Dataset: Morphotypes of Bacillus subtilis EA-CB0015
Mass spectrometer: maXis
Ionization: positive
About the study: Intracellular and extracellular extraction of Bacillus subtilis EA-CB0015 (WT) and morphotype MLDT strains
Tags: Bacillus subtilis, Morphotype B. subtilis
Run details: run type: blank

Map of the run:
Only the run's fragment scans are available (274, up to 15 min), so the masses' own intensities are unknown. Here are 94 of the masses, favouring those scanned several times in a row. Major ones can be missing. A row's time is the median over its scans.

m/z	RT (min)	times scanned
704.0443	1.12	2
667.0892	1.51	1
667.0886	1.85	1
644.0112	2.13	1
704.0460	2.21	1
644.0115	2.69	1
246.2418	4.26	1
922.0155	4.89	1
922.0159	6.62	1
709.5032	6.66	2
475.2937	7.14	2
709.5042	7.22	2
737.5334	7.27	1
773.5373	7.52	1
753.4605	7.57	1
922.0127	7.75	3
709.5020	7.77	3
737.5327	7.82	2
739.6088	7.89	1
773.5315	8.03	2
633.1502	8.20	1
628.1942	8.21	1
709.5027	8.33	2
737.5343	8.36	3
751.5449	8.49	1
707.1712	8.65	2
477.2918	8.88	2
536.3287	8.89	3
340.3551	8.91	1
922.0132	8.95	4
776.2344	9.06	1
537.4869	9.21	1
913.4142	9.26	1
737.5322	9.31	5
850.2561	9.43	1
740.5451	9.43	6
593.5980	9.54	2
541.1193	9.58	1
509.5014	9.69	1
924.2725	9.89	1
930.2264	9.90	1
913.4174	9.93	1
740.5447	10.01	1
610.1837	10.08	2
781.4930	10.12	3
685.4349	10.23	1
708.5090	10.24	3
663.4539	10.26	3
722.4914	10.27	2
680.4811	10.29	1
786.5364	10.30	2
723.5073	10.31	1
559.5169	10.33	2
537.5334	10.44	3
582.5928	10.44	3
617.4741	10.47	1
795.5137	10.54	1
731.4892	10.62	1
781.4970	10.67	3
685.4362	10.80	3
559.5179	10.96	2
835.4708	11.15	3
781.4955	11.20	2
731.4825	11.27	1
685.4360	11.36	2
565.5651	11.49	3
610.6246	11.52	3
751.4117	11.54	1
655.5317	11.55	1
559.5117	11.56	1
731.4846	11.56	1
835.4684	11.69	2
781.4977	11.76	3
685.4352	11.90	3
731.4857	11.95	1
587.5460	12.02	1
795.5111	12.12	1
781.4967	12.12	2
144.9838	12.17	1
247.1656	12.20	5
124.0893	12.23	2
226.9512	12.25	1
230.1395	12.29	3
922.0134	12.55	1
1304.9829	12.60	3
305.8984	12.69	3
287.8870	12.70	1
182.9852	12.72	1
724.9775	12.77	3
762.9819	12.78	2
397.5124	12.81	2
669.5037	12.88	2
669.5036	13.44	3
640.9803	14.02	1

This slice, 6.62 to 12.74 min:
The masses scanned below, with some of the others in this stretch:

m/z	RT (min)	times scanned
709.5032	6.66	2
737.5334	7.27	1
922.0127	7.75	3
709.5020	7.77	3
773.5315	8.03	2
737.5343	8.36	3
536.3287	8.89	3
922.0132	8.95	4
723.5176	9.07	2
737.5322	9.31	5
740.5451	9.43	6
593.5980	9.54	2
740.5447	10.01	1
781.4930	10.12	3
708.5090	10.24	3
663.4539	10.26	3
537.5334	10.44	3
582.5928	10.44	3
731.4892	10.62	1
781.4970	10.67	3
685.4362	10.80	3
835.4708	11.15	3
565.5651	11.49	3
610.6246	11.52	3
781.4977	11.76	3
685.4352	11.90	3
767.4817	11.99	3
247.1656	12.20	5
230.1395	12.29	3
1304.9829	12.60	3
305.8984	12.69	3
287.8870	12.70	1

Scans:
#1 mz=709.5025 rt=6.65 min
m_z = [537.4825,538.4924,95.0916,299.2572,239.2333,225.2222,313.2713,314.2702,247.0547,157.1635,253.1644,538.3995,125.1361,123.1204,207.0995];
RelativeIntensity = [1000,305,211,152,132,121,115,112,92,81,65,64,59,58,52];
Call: Tentative composition C37H74O10P+.
Peak formulas, by exact mass: m/z 225.2222 C15H29O+; m/z 253.1644 C11H25O6+; m/z 299.2572 C18H35O3+

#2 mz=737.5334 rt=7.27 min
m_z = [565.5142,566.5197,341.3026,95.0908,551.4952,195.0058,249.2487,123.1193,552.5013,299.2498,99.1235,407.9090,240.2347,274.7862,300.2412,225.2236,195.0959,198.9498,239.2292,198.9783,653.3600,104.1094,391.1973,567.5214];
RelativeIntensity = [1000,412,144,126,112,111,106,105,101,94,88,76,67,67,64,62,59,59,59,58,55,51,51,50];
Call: Likely formula C39H77O10P ([M+H]+, ion C39H78O10P+). Likely class: Glycerophospholipids.
Peak formulas, by exact mass: m/z 195.0058 C5H8O6P+; m/z 198.9783 C7H4O5P+; m/z 225.2236 C15H29O+

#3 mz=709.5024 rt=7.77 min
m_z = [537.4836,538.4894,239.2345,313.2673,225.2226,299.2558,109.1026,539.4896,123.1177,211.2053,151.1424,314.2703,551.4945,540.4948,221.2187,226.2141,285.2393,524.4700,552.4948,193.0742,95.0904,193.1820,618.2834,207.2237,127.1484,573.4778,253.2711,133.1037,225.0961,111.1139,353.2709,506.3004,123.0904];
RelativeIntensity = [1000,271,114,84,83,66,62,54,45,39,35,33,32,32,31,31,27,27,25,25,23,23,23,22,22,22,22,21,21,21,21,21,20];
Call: Likely formula C37H73O10P ([M+H]+, ion C37H74O10P+). Likely class: Glycerophospholipids.
Peak formulas, by exact mass: m/z 109.1026 C8H13+; m/z 123.1177 C9H15+; m/z 225.2226 C15H29O+

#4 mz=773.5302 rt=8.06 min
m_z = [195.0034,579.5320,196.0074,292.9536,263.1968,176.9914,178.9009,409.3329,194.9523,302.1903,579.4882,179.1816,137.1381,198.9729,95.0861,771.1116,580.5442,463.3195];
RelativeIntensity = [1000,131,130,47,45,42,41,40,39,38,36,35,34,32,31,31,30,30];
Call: Likely formula C40H79O10P ([M+Na]+, ion C40H79NaO10P+). Likely class: Glycerophospholipids.
Peak formulas, by exact mass: m/z 176.9914 C3H7NaO5P+; m/z 195.0034 C3H9NaO6P+; m/z 263.1968 C15H28NaO2+

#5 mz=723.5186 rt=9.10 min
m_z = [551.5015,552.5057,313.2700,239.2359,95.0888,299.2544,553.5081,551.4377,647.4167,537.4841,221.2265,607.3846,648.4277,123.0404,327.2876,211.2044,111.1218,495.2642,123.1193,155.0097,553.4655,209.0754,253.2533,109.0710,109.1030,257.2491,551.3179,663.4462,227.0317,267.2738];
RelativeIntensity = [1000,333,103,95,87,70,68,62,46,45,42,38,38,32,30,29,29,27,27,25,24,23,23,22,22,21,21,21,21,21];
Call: Tentative composition C38H76O10P+.
Peak formulas, by exact mass: m/z 221.2265 C16H29+; m/z 239.2359 C16H31O+

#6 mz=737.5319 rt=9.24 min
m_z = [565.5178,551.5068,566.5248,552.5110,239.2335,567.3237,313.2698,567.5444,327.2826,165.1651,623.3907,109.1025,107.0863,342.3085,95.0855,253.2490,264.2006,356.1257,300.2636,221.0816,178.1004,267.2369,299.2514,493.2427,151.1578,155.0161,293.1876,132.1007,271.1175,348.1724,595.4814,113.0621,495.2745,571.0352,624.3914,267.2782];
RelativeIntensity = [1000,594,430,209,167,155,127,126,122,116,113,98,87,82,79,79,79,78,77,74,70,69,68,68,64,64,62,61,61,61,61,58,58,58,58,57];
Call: Likely formula C39H77O10P ([M+H]+, ion C39H78O10P+). Likely class: Glycerophospholipids.
Peak formulas, by exact mass: m/z 95.0855 C7H11+; m/z 107.0863 C8H11+; m/z 109.1025 C8H13+; m/z 165.1651 C12H21+; m/z 221.0816 C12H13O4+; m/z 271.1175 C13H19O6+; m/z 293.1876 C14H30O4P+; m/z 495.2745 C23H44O9P+; m/z 551.5068 C35H67O4+; m/z 565.5178 C36H69O4+; m/z 623.3907 C31H60O10P+

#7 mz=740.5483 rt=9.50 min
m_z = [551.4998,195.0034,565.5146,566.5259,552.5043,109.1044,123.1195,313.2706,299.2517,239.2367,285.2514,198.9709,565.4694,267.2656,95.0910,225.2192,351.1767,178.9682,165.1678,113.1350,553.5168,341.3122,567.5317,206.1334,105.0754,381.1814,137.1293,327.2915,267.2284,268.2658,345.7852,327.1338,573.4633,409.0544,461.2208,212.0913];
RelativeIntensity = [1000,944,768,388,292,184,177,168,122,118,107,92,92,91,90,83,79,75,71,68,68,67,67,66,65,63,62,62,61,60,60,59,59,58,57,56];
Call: Tentative composition C38H79NO10P+.
Peak formulas, by exact mass: m/z 212.0913 C10H14NO4+; m/z 239.2367 C16H31O+; m/z 268.2658 C17H34NO+; m/z 327.1338 C16H24O5P+; m/z 327.2915 C20H39O3+; m/z 381.1814 C20H30O5P+; m/z 573.4633 C33H66O5P+

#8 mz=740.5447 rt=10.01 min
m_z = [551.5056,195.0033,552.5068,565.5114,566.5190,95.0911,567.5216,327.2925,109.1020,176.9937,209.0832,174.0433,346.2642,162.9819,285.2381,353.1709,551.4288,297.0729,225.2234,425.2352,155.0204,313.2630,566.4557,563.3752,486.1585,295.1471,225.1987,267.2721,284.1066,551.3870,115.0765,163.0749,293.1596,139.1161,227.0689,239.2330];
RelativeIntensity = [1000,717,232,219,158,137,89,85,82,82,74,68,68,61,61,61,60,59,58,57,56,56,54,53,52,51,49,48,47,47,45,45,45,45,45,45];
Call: Tentative composition C38H79NO10P+. Likely class: Glycerophospholipids.
Peak formulas, by exact mass: m/z 109.1020 C8H13+; m/z 115.0765 C6H11O2+; m/z 163.0749 C10H11O2+; m/z 176.9937 C5H6O5P+; m/z 209.0832 C11H13O4+; m/z 225.2234 C15H29O+; m/z 293.1596 C13H25O7+; m/z 353.1709 C15H30O7P+; m/z 551.5056 C35H67O4+; m/z 566.4557 C30H65NO6P+; m/z 566.5190 C35H68NO4+

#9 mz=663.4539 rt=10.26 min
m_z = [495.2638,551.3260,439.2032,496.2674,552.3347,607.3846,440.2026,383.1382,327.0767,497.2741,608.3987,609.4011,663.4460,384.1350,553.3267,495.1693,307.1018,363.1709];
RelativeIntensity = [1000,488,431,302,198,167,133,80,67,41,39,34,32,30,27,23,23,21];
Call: Tris(2,4-di-tert-butylphenyl)phosphate, C42H63O4P, [M+H]+, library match (level 2). SMILES CC(C)(C)c1ccc(OP(=O)(Oc2ccc(C(C)(C)C)cc2C(C)(C)C)Oc2ccc(C(C)(C)C)cc2C(C)(C)C)c(C(C)(C)C)c1 Stereochemistry is not determined.
Peak formulas, by exact mass: m/z 327.0767 C18H16O4P+; m/z 383.1382 C22H24O4P+; m/z 439.2032 C26H32O4P+; m/z 495.2638 C30H40O4P+; m/z 551.3260 C34H48O4P+

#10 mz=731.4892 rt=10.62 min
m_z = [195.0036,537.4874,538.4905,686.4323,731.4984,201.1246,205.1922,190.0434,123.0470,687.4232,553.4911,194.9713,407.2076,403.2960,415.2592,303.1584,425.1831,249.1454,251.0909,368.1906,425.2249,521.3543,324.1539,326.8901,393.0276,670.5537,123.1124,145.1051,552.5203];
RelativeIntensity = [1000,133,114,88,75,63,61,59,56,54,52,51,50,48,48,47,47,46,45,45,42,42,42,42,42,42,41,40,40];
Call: Tentative composition C37H73NaO10P+.
Peak formulas, by exact mass: m/z 195.0036 C3H9NaO6P+; m/z 249.1454 C13H22NaO3+; m/z 407.2076 C15H36O10P+; m/z 425.2249 C17H39NaO8P+; m/z 687.4232 C34H65NaO10P+ (loss of C3H8)

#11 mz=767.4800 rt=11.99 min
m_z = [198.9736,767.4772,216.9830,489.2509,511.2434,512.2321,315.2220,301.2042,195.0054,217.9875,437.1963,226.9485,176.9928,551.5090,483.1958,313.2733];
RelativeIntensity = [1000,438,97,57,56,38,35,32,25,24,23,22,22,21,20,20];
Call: Tentative composition C40H73NaO10P+. This scan alone may not settle the call.

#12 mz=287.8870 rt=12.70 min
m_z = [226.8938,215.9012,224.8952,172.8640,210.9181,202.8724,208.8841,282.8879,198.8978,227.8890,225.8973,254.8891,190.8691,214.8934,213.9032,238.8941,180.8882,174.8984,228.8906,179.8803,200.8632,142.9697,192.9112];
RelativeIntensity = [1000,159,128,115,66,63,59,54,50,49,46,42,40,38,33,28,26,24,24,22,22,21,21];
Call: Likely inorganic or metal-containing ion.

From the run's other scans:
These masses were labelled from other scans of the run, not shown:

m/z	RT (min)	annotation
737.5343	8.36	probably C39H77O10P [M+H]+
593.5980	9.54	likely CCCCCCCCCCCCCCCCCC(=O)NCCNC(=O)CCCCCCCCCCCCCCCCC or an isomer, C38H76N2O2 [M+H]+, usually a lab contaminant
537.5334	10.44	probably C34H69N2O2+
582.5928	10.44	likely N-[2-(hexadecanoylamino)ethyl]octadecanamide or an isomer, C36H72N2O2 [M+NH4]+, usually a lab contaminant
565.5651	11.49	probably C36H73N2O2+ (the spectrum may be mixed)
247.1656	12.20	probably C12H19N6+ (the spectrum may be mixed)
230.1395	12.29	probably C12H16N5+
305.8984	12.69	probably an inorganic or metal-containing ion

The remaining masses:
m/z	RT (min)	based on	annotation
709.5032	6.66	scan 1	tentatively C37H74O10P+
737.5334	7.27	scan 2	probably C39H77O10P [M+H]+
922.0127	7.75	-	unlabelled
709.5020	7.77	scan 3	probably C37H73O10P [M+H]+
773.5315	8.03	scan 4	probably C40H79O10P [M+Na]+
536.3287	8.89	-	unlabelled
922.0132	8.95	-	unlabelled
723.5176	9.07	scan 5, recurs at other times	tentatively C38H76O10P+ (perhaps background, or a peak's tail)
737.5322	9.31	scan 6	probably C39H77O10P [M+H]+
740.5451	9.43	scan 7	tentatively C38H79NO10P+
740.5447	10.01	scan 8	tentatively C38H79NO10P+
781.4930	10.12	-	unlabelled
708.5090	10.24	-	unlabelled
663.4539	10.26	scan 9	putatively Tris(2,4-di-tert-butylphenyl)phosphate, C42H63O4P [M+H]+, usually a lab contaminant
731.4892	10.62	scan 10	tentatively C37H73NaO10P+
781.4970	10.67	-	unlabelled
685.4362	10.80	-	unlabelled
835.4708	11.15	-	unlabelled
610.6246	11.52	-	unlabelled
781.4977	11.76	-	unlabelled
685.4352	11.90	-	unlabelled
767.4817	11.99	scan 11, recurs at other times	tentatively C40H73NaO10P+ (perhaps background, or a peak's tail)
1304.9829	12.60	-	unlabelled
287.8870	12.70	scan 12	probably an inorganic or metal-containing ion